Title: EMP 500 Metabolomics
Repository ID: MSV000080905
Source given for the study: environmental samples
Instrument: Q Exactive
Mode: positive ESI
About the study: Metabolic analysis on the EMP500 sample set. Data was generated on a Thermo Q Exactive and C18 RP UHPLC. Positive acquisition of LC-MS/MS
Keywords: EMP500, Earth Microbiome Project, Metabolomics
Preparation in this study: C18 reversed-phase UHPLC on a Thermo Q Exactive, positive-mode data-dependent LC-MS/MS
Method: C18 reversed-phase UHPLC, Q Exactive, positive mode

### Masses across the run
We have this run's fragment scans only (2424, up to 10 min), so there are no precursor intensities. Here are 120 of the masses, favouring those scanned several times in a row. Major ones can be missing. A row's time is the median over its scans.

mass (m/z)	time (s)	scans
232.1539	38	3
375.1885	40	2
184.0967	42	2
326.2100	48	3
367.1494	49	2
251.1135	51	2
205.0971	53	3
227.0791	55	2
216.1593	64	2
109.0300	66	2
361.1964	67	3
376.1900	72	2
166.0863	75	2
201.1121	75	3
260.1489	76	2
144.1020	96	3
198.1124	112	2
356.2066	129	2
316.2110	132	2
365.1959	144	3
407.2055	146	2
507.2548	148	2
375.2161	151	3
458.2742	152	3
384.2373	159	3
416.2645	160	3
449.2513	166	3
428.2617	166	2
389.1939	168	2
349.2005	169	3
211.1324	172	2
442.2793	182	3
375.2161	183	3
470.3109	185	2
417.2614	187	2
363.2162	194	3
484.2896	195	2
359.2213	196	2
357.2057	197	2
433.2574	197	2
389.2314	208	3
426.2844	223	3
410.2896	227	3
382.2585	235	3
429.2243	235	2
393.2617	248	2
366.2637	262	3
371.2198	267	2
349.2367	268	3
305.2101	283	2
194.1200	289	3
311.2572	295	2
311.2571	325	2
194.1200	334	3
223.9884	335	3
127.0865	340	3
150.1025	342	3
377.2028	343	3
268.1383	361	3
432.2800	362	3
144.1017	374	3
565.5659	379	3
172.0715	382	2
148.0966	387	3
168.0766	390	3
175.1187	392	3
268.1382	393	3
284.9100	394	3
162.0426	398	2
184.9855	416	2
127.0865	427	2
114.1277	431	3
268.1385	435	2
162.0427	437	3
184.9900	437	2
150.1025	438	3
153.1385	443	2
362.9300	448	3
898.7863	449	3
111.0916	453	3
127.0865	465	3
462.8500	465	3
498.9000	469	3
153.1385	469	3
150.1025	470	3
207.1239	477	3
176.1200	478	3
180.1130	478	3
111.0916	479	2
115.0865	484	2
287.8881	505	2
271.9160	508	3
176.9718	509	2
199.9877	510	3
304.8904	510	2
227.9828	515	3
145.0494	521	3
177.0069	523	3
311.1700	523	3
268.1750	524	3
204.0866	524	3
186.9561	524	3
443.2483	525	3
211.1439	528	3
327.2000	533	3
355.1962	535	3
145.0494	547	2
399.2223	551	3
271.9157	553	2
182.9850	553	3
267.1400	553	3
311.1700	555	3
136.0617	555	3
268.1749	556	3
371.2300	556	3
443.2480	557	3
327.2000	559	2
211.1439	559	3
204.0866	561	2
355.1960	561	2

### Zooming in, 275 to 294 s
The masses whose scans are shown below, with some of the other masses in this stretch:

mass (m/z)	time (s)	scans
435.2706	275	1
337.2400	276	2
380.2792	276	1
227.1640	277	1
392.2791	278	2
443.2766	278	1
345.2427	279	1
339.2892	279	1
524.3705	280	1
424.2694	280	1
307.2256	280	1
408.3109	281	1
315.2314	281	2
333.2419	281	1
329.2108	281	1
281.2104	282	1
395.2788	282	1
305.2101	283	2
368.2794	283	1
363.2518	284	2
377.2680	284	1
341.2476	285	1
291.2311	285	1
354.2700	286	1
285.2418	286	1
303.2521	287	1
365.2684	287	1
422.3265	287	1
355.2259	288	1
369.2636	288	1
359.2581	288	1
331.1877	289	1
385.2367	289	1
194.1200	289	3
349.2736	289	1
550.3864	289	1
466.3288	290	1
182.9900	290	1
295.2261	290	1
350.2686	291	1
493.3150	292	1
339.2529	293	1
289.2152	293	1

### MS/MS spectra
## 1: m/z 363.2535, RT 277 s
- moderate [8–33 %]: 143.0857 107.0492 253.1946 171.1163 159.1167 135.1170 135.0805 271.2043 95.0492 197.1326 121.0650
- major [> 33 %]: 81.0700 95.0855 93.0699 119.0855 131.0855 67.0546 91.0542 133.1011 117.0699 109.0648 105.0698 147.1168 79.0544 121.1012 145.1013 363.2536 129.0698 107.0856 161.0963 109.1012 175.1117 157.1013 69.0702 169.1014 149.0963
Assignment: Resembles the [M+H]+ spectrum of 7-hydroxy-1,4a-dimethyl-9-oxo-7-propan-2-yl-2,3,4,4b,5,6,10,10a-octahydrophenanthrene-1-carboxylic acid (CC(C)C1(O)C=C2C(=O)CC3C(C)(C(=O)O)CCCC3(C)C2CC1, m/z 335.2217); the precursor differs by +C2H4. (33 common, 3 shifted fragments) That gives C22H34O4 ([M+H]+). The link is tentative.
Peak formulas, by exact mass: 67.0546 C5H7+; 69.0702 C5H9+; 79.0544 C6H7+; 81.0700 C6H9+; 91.0542 C7H7+; 93.0699 C7H9+; 95.0492 C6H7O+; 95.0855 C7H11+; 105.0698 C8H9+; 107.0492 C7H7O+; 107.0856 C8H11+; 109.0648 C7H9O+; 109.1012 C8H13+; 117.0699 C9H9+; 119.0855 C9H11+; 121.0650 C8H9O+; 121.1012 C9H13+; 129.0698 C10H9+; 131.0855 C10H11+; 133.1011 C10H13+; 135.0805 C9H11O+; 135.1170 C10H15+; 143.0857 C11H11+; 145.1013 C11H13+; 147.1168 C11H15+; 149.0963 C10H13O+; 157.1013 C12H13+; 159.1167 C12H15+; 161.0963 C11H13O+; 169.1014 C13H13+; 171.1163 C13H15+ loss of C9H20O4; 175.1117 C12H15O+ loss of C10H20O3; 197.1326 C15H17+; 363.2536 C22H35O4+ (precursor)

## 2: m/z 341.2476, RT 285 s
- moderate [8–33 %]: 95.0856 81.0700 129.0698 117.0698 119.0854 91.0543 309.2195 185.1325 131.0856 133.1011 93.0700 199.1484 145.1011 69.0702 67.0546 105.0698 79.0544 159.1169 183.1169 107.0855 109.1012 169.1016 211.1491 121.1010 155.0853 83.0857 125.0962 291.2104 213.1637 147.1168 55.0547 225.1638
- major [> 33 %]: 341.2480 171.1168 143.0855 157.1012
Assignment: Ion formula C23H33O2+; adduct and structure open. Estimated probability 1.00.
Peak formulas, by exact mass: 55.0547 C4H7+; 67.0546 C5H7+; 69.0702 C5H9+; 79.0544 C6H7+; 81.0700 C6H9+; 83.0857 C6H11+; 91.0543 C7H7+; 93.0700 C7H9+; 95.0856 C7H11+; 105.0698 C8H9+; 107.0855 C8H11+; 109.1012 C8H13+; 117.0698 C9H9+; 119.0854 C9H11+; 121.1010 C9H13+; 125.0962 C8H13O+; 129.0698 C10H9+; 131.0856 C10H11+; 133.1011 C10H13+; 143.0855 C11H11+ loss of C12H22O2; 145.1011 C11H13+ loss of C12H20O2; 147.1168 C11H15+ loss of C12H18O2; 155.0853 C12H11+ loss of C11H22O2; 157.1012 C12H13+ loss of C11H20O2; 159.1169 C12H15+ loss of C11H18O2; 169.1016 C13H13+ loss of C10H20O2; 171.1168 C13H15+ loss of C10H18O2; 183.1169 C14H15+ loss of C9H18O2; 185.1325 C14H17+ loss of C9H16O2; 199.1484 C15H19+ loss of C8H14O2; 211.1491 C16H19+ loss of C7H14O2; 213.1637 C16H21+ loss of C7H12O2; 225.1638 C17H21+ loss of C6H12O2; 291.2104 C22H27+; 341.2480 C23H33O2+ (precursor)

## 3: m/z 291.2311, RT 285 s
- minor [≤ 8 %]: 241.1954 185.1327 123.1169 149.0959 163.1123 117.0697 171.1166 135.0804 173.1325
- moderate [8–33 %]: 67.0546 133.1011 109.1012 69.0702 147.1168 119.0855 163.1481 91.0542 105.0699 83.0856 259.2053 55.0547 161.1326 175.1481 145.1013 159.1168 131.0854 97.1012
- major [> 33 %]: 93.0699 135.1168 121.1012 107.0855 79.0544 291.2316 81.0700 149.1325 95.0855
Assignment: Ion formula C19H31O2+; adduct and structure open. Estimated probability 1.00. Likely class: Fatty Acyls.
Peak formulas, by exact mass: 55.0547 C4H7+; 67.0546 C5H7+; 69.0702 C5H9+; 79.0544 C6H7+; 81.0700 C6H9+; 83.0856 C6H11+; 91.0542 C7H7+; 93.0699 C7H9+ loss of C12H22O2; 95.0855 C7H11+ loss of C12H20O2; 97.1012 C7H13+ loss of C12H18O2; 105.0699 C8H9+ loss of C11H22O2; 107.0855 C8H11+ loss of C11H20O2; 109.1012 C8H13+ loss of C11H18O2; 117.0697 C9H9+ loss of C10H22O2; 119.0855 C9H11+ loss of C10H20O2; 121.1012 C9H13+ loss of C10H18O2; 123.1169 C9H15+ loss of C10H16O2; 131.0854 C10H11+ loss of C9H20O2; 133.1011 C10H13+ loss of C9H18O2; 135.0804 C9H11O+ loss of C10H20O; 135.1168 C10H15+ loss of C9H16O2; 145.1013 C11H13+ loss of C8H18O2; 147.1168 C11H15+ loss of C8H16O2; 149.0959 C10H13O+ loss of C9H18O; 149.1325 C11H17+ loss of C8H14O2; 159.1168 C12H15+ loss of C7H16O2; 161.1326 C12H17+ loss of C7H14O2; 163.1123 C11H15O+ loss of C8H16O; 163.1481 C12H19+ loss of C7H12O2; 173.1325 C13H17+ loss of C6H14O2; 175.1481 C13H19+ loss of C6H12O2; 241.1954 C18H25+; 259.2053 C18H27O+ loss of CH4O; 291.2316 C19H31O2+ (precursor)

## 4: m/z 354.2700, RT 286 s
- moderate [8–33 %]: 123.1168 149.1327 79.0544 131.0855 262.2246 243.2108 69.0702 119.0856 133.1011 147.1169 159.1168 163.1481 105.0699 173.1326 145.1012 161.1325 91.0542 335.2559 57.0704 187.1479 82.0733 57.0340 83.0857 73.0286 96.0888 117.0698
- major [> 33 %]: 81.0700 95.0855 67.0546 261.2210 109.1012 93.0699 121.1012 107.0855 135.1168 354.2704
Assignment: Fragments with one fitting formula: 149.1327 C11H17+, 147.1169 C11H15+, 145.1012 C11H13+, 135.1168 C10H15+, 133.1011 C10H13+, 131.0855 C10H11+, 123.1168 C9H15+, 121.1012 C9H13+, 119.0856 C9H11+, 117.0698 C9H9+, 109.1012 C8H13+, 107.0855 C8H11+, 105.0699 C8H9+, 95.0855 C7H11+, 93.0699 C7H9+, 91.0542 C7H7+, 83.0857 C6H11+, 81.0700 C6H9+, 79.0544 C6H7+, 73.0286 C3H5O2+, 69.0702 C5H9+, 67.0546 C5H7+, 57.0704 C4H9+, 57.0340 C3H5O+. Possible markers: 91.0542 (benzyl or tropylium).

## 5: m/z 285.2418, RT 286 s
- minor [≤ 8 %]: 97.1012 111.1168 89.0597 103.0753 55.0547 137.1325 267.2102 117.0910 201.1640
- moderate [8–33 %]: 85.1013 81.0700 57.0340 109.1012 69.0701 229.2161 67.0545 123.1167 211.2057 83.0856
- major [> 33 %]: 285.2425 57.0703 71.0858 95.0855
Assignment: Ion formula C17H33O3+; adduct and structure open. Estimated probability 1.00.
Peak formulas, by exact mass: 55.0547 C4H7+; 57.0340 C3H5O+; 57.0703 C4H9+; 67.0545 C5H7+; 69.0701 C5H9+; 71.0858 C5H11+; 81.0700 C6H9+; 83.0856 C6H11+; 85.1013 C6H13+; 95.0855 C7H11+ loss of C10H22O3; 97.1012 C7H13+ loss of C10H20O3; 103.0753 C5H11O2+ loss of C12H22O; 109.1012 C8H13+ loss of C9H20O3; 111.1168 C8H15+ loss of C9H18O3; 117.0910 C6H13O2+ loss of C11H20O; 123.1167 C9H15+ loss of C8H18O3; 137.1325 C10H17+ loss of C7H16O3; 211.2057 C14H27O+ loss of C3H6O2; 229.2161 C14H29O2+ loss of C3H4O; 285.2425 C17H33O3+ (precursor)

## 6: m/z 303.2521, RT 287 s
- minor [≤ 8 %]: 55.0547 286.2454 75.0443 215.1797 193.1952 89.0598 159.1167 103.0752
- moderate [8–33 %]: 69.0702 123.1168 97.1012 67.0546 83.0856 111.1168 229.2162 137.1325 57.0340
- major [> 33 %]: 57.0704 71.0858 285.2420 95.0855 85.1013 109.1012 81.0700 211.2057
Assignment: MG 14:0, C17H34O4, [M+H]+ (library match).
Peak formulas, by exact mass: 55.0547 C4H7+; 57.0340 C3H5O+; 57.0704 C4H9+; 67.0546 C5H7+; 69.0702 C5H9+; 71.0858 C5H11+; 75.0443 C3H7O2+; 81.0700 C6H9+; 83.0856 C6H11+; 85.1013 C6H13+; 95.0855 C7H11+; 97.1012 C7H13+; 103.0752 C5H11O2+; 109.1012 C8H13+; 111.1168 C8H15+ loss of C9H20O4; 123.1168 C9H15+; 137.1325 C10H17+; 193.1952 C14H25+; 211.2057 C14H27O+ loss of C3H8O3; 229.2162 C14H29O2+ loss of C3H6O2; 285.2420 C17H33O3+ loss of H2O

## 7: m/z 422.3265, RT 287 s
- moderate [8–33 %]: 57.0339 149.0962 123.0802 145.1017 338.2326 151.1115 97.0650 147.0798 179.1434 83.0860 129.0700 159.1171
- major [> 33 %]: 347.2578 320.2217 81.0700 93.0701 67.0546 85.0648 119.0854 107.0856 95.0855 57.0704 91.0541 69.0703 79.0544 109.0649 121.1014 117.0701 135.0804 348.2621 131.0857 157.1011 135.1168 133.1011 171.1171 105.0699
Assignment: Ion formula C25H44NO4+; adduct and structure open. Estimated probability 0.97.
Peak formulas, by exact mass: 57.0339 C3H5O+; 57.0704 C4H9+; 67.0546 C5H7+; 69.0703 C5H9+; 79.0544 C6H7+; 81.0700 C6H9+; 83.0860 C6H11+; 85.0648 C5H9O+; 91.0541 C7H7+; 93.0701 C7H9+; 95.0855 C7H11+; 97.0650 C6H9O+; 105.0699 C8H9+; 107.0856 C8H11+; 109.0649 C7H9O+; 117.0701 C9H9+; 119.0854 C9H11+; 121.1014 C9H13+; 123.0802 C8H11O+; 129.0700 C10H9+; 131.0857 C10H11+; 133.1011 C10H13+; 135.0804 C9H11O+; 135.1168 C10H15+; 145.1017 C11H13+; 147.0798 C10H11O+; 149.0962 C10H13O+; 151.1115 C10H15O+; 157.1011 C12H13+; 159.1171 C12H15+; 171.1171 C13H15+; 179.1434 C12H19O+; 320.2217 C19H30NO3+ loss of C6H14O; 338.2326 C19H32NO4+ loss of C6H12; 347.2578 C22H35O3+ loss of C3H9NO

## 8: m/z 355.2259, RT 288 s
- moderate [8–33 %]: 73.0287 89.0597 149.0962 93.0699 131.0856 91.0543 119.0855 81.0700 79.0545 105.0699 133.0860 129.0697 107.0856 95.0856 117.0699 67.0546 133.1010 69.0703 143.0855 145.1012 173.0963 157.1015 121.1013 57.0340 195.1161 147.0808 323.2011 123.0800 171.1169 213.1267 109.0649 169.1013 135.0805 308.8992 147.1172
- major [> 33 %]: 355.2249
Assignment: Ion formula C23H31O3+; adduct and structure open. Estimated probability 1.00.
Peak formulas, by exact mass: 57.0340 C3H5O+; 67.0546 C5H7+; 69.0703 C5H9+; 73.0287 C3H5O2+; 79.0545 C6H7+; 81.0700 C6H9+; 91.0543 C7H7+; 93.0699 C7H9+; 95.0856 C7H11+; 105.0699 C8H9+; 107.0856 C8H11+; 109.0649 C7H9O+; 117.0699 C9H9+; 119.0855 C9H11+; 121.1013 C9H13+; 123.0800 C8H11O+; 129.0697 C10H9+; 131.0856 C10H11+; 133.1010 C10H13+; 135.0805 C9H11O+; 143.0855 C11H11+; 145.1012 C11H13+; 147.0808 C10H11O+; 147.1172 C11H15+; 149.0962 C10H13O+; 157.1015 C12H13+ loss of C11H18O3; 169.1013 C13H13+ loss of C10H18O3; 171.1169 C13H15+ loss of C10H16O3; 173.0963 C12H13O+ loss of C11H18O2; 195.1161 C15H15+ loss of C8H16O3; 213.1267 C15H17O+ loss of C8H14O2; 323.2011 C22H27O2+ loss of CH4O; 355.2249 C23H31O3+ (precursor)
Ranked candidates for C23H32O4 [M+H-H2O]+: Prorenoate, CC12CCC(=O)C=C1C1CC1C1C2CCC2(C)C1CCC2(O)CCC(=O)O 20%; not listed 80%

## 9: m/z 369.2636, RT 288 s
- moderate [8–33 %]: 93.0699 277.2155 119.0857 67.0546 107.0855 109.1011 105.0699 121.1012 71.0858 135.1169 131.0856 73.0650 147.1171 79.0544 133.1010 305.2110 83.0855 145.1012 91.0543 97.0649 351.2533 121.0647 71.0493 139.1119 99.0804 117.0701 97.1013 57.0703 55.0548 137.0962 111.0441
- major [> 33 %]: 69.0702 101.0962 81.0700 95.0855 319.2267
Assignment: Ion formula C21H37O5+; adduct and structure open. Estimated probability 1.00.
Peak formulas, by exact mass: 55.0548 C4H7+; 57.0703 C4H9+; 67.0546 C5H7+; 69.0702 C5H9+; 71.0493 C4H7O+; 71.0858 C5H11+; 73.0650 C4H9O+; 79.0544 C6H7+; 81.0700 C6H9+; 83.0855 C6H11+; 91.0543 C7H7+; 93.0699 C7H9+; 95.0855 C7H11+; 97.0649 C6H9O+; 97.1013 C7H13+; 99.0804 C6H11O+; 101.0962 C6H13O+; 105.0699 C8H9+; 107.0855 C8H11+; 109.1011 C8H13+; 111.0441 C6H7O2+; 117.0701 C9H9+; 119.0857 C9H11+; 121.0647 C8H9O+; 121.1012 C9H13+; 131.0856 C10H11+; 133.1010 C10H13+; 135.1169 C10H15+; 137.0962 C9H13O+; 139.1119 C9H15O+; 145.1012 C11H13+; 147.1171 C11H15+; 277.2155 C18H29O2+ loss of C3H8O3; 305.2110 C19H29O3+; 319.2267 C20H31O3+; 351.2533 C21H35O4+ loss of H2O

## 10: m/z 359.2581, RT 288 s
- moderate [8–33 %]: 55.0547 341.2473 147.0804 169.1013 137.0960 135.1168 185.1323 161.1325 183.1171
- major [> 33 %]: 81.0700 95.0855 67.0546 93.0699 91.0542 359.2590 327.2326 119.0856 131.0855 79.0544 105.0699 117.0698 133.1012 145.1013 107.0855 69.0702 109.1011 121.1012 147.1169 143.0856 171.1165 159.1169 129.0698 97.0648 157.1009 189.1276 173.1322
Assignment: Ion formula C23H35O3+; adduct and structure open. Estimated probability 1.00.
Peak formulas, by exact mass: 55.0547 C4H7+; 67.0546 C5H7+; 69.0702 C5H9+; 79.0544 C6H7+; 81.0700 C6H9+; 91.0542 C7H7+; 93.0699 C7H9+; 95.0855 C7H11+; 97.0648 C6H9O+; 105.0699 C8H9+; 107.0855 C8H11+; 109.1011 C8H13+; 117.0698 C9H9+; 119.0856 C9H11+; 121.1012 C9H13+; 129.0698 C10H9+; 131.0855 C10H11+; 133.1012 C10H13+; 135.1168 C10H15+; 137.0960 C9H13O+; 143.0856 C11H11+; 145.1013 C11H13+; 147.0804 C10H11O+; 147.1169 C11H15+; 157.1009 C12H13+; 159.1169 C12H15+; 161.1325 C12H17+ loss of C11H18O3; 169.1013 C13H13+ loss of C10H22O3; 171.1165 C13H15+ loss of C10H20O3; 173.1322 C13H17+ loss of C10H18O3; 183.1171 C14H15+ loss of C9H20O3; 185.1323 C14H17+ loss of C9H18O3; 189.1276 C13H17O+ loss of C10H18O2; 327.2326 C22H31O2+ loss of CH4O; 341.2473 C23H33O2+ loss of H2O; 359.2590 C23H35O3+ (precursor)

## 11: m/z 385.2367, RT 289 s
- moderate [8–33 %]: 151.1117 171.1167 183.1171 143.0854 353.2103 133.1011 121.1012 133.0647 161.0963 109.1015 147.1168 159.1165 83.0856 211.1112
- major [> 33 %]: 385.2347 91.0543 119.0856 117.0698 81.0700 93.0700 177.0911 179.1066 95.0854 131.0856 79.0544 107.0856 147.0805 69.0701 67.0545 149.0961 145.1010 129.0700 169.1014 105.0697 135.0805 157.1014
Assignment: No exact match. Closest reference: Bufarenogin, CC12CCC(O)CC1CCC1C2C(=O)C(O)C2(C)C(c3ccc(=O)oc3)CCC12O ([M+H]+ 417.2272), shifted by -31.9898 (-O2). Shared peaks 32, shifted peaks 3. Likely C24H32O4, observed as [M+H]+. Treat the relationship as a lead only.
Peak formulas, by exact mass: 67.0545 C5H7+; 79.0544 C6H7+; 81.0700 C6H9+; 91.0543 C7H7+; 93.0700 C7H9+; 95.0854 C7H11+; 105.0697 C8H9+; 107.0856 C8H11+; 109.1015 C8H13+; 117.0698 C9H9+; 119.0856 C9H11+; 121.1012 C9H13+; 129.0700 C10H9+; 131.0856 C10H11+; 133.0647 C9H9O+; 133.1011 C10H13+; 143.0854 C11H11+; 145.1010 C11H13+; 147.0805 C10H11O+; 147.1168 C11H15+; 149.0961 C10H13O+; 157.1014 C12H13+; 159.1165 C12H15+; 161.0963 C11H13O+; 169.1014 C13H13+; 171.1167 C13H15+; 177.0911 C11H13O2+; 183.1171 C14H15+; 385.2347 C24H33O4+ (precursor)

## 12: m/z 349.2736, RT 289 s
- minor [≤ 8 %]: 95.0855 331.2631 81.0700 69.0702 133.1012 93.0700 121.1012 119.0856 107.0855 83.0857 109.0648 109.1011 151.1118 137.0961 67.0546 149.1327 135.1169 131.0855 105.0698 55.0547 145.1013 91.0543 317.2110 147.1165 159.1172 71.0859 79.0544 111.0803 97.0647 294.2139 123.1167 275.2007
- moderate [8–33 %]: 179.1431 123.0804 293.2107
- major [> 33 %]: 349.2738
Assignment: Ion formula C22H37O3+; adduct and structure open. Estimated probability 0.99.
Peak formulas, by exact mass: 55.0547 C4H7+; 67.0546 C5H7+; 69.0702 C5H9+; 71.0859 C5H11+; 79.0544 C6H7+; 81.0700 C6H9+; 83.0857 C6H11+; 91.0543 C7H7+; 93.0700 C7H9+; 95.0855 C7H11+; 97.0647 C6H9O+; 105.0698 C8H9+; 107.0855 C8H11+; 109.0648 C7H9O+; 109.1011 C8H13+; 111.0803 C7H11O+; 119.0856 C9H11+; 121.1012 C9H13+; 123.0804 C8H11O+; 123.1167 C9H15+; 131.0855 C10H11+; 133.1012 C10H13+; 135.1169 C10H15+; 137.0961 C9H13O+; 145.1013 C11H13+; 147.1165 C11H15+; 149.1327 C11H17+; 151.1118 C10H15O+ loss of C12H22O2; 159.1172 C12H15+ loss of C10H22O3; 179.1431 C12H19O+ loss of C10H18O2; 275.2007 C18H27O2+ loss of C4H10O; 293.2107 C18H29O3+ loss of C4H8; 331.2631 C22H35O2+ loss of H2O; 349.2738 C22H37O3+ (precursor)
Ranked candidates for C22H36O3 [M+H]+: 12,15-Epoxy-13,14-dimethyleicosa-10,12,14-trienoic acid, CCCCCc1oc(C=CCCCCCCCCC(=O)O)c(C)c1C 42%; not listed 58%

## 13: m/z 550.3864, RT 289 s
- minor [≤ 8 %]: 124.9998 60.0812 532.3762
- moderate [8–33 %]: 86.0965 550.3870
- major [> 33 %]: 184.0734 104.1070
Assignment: Fragments are those of a lysophosphatidylcholine. Mass fits LPC 20:1, C28H56NO7P, as [M+H]+.
Peak formulas, by exact mass: 60.0812 C3H10N+; 86.0965 C5H12N+; 104.1070 C5H14NO+; 124.9998 C2H6O4P+; 184.0734 C5H15NO4P+; 532.3762 C28H55NO6P+ loss of H2O; 550.3870 C28H57NO7P+ (precursor)

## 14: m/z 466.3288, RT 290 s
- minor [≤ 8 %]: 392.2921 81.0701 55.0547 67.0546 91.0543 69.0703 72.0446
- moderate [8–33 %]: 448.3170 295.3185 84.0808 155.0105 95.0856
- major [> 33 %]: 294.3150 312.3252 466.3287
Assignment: C23H49NO6P+; most likely C23H48NO6P as [M+H]+. No structure assigned. Estimated probability 0.93.
Peak formulas, by exact mass: 55.0547 C4H7+; 67.0546 C5H7+; 69.0703 C5H9+; 72.0446 C3H6NO+; 81.0701 C6H9+; 84.0808 C5H10N+; 91.0543 C7H7+; 95.0856 C7H11+; 155.0105 C3H8O5P+; 294.3150 C20H40N+ loss of C3H9O6P; 312.3252 C20H42NO+ loss of C3H7O5P; 392.2921 C20H43NO4P+ loss of C3H6O2; 448.3170 C23H47NO5P+ loss of H2O; 466.3287 C23H49NO6P+ (precursor)
Ranked candidates for C23H48NO6P [M+H]+: CCCCCCCCC=CCCCCCCCCNCCOP(=O)(O)OCC(O)CO (in silico) 9%; not listed 91%

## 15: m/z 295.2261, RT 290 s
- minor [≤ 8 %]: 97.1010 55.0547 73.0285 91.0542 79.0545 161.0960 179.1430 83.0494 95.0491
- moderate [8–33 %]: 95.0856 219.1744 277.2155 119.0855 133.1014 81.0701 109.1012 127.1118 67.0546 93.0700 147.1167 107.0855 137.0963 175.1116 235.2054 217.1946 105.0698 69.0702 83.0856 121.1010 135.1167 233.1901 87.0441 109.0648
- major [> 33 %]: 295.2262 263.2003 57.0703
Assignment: Ion formula C18H31O3+; adduct and structure open. Estimated probability 1.00.
Peak formulas, by exact mass: 55.0547 C4H7+; 57.0703 C4H9+; 67.0546 C5H7+; 69.0702 C5H9+; 73.0285 C3H5O2+; 79.0545 C6H7+; 81.0701 C6H9+; 83.0494 C5H7O+; 83.0856 C6H11+; 87.0441 C4H7O2+; 91.0542 C7H7+; 93.0700 C7H9+; 95.0491 C6H7O+; 95.0856 C7H11+; 97.1010 C7H13+ loss of C11H18O3; 105.0698 C8H9+ loss of C10H22O3; 107.0855 C8H11+ loss of C10H20O3; 109.0648 C7H9O+ loss of C11H22O2; 109.1012 C8H13+ loss of C10H18O3; 119.0855 C9H11+ loss of C9H20O3; 121.1010 C9H13+ loss of C9H18O3; 127.1118 C8H15O+ loss of C10H16O2; 133.1014 C10H13+ loss of C8H18O3; 135.1167 C10H15+ loss of C8H16O3; 137.0963 C9H13O+ loss of C9H18O2; 147.1167 C11H15+ loss of C7H16O3; 161.0960 C11H13O+; 179.1430 C12H19O+ loss of C6H12O2; 217.1946 C16H25+ loss of C2H6O3; 219.1744 C15H23O+ loss of C3H8O2; 233.1901 C16H25O+ loss of C2H6O2; 235.2054 C16H27O+ loss of C2H4O2; 263.2003 C17H27O2+ loss of CH4O; 277.2155 C18H29O2+ loss of H2O; 295.2262 C18H31O3+ (precursor)

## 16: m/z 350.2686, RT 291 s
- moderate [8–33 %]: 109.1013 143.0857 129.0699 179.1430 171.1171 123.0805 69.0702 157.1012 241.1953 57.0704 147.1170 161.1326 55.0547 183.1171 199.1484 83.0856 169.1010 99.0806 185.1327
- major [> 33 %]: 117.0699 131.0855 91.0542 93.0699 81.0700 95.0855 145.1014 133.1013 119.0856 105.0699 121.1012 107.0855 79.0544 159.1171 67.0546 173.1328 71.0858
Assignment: Ion formula C21H36NO3+; adduct and structure open. Estimated probability 1.00.
Peak formulas, by exact mass: 55.0547 C4H7+; 57.0704 C4H9+; 67.0546 C5H7+; 69.0702 C5H9+; 71.0858 C5H11+; 79.0544 C6H7+; 81.0700 C6H9+; 83.0856 C6H11+; 91.0542 C7H7+; 93.0699 C7H9+; 95.0855 C7H11+; 99.0806 C6H11O+; 105.0699 C8H9+; 107.0855 C8H11+; 109.1013 C8H13+; 117.0699 C9H9+; 119.0856 C9H11+; 121.1012 C9H13+; 123.0805 C8H11O+; 129.0699 C10H9+; 131.0855 C10H11+; 133.1013 C10H13+; 143.0857 C11H11+; 145.1014 C11H13+; 147.1170 C11H15+; 157.1012 C12H13+; 159.1171 C12H15+ loss of C9H21NO3; 161.1326 C12H17+ loss of C9H19NO3; 169.1010 C13H13+; 171.1171 C13H15+; 173.1328 C13H17+ loss of C8H19NO3; 179.1430 C12H19O+ loss of C9H17NO2; 183.1171 C14H15+; 185.1327 C14H17+; 241.1953 C18H25+

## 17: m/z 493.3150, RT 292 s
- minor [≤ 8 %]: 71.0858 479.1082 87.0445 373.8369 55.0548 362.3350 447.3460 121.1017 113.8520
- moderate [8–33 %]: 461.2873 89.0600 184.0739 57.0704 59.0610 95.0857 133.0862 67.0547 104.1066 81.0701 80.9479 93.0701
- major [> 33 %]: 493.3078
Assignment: Fragments with one fitting formula: 133.0862 C6H13O3+, 121.1017 C9H13+, 104.1066 C5H14NO+, 95.0857 C7H11+, 93.0701 C7H9+, 89.0600 C4H9O2+, 87.0445 C4H7O2+, 81.0701 C6H9+, 71.0858 C5H11+, 67.0547 C5H7+, 59.0610 C2H7N2+, 57.0704 C4H9+, 55.0548 C4H7+. Possible markers: 133.0862 (polyethylene glycol unit), 104.1066 (choline), 89.0600 (polyethylene glycol unit).

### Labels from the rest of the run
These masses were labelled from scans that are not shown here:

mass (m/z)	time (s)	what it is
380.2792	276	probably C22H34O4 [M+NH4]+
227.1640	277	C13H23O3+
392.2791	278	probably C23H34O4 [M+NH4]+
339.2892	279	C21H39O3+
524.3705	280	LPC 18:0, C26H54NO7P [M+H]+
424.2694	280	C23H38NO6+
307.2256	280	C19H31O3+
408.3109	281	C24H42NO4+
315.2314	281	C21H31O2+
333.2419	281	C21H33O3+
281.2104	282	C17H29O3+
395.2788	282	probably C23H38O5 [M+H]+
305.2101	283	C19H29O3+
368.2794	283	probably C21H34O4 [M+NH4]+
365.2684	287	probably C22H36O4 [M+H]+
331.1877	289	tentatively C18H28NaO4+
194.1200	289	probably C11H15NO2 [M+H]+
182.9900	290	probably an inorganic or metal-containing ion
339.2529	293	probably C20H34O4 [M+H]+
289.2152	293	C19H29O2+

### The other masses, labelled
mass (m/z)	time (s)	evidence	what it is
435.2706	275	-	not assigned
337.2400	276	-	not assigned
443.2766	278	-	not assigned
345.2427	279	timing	probably [M+H-H2O]+ of the molecule that gives 380.2792 (C22H34O4)
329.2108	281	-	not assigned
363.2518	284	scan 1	probably C22H34O4 [M+H]+
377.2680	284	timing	probably [M+H-H2O]+ of the molecule that gives 395.2788 (C23H38O5)
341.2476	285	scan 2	C23H33O2+
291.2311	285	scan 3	C19H31O2+
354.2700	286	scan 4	not assigned
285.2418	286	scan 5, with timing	probably [M+H-H2O]+ of the molecule that gives 303.2521 (putatively MG 14:0)
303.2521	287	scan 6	putatively MG 14:0, C17H34O4 [M+H]+
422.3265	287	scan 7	C25H44NO4+
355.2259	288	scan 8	C23H31O3+
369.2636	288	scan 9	C21H37O5+
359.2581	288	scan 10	C23H35O3+
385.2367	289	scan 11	probably C24H32O4 [M+H]+
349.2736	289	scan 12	C22H37O3+
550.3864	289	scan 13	LPC 20:1, C28H56NO7P [M+H]+
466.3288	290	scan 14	probably C23H48NO6P [M+H]+
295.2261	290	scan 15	C18H31O3+
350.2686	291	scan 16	C21H36NO3+
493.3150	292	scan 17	not assigned

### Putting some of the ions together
- At 276 s, 2 masses probably come from one molecule, C22H34O4: 380.2792 [M+NH4]+ and 345.2427 [M+H-H2O]+.
- At 282 s, 2 masses probably come from one molecule, C23H38O5: 395.2788 [M+H]+ and 377.2680 [M+H-H2O]+.
- At 287 s, 2 masses probably come from one molecule, putatively MG 14:0 (C17H34O4): 303.2521 [M+H]+ and 285.2418 [M+H-H2O]+.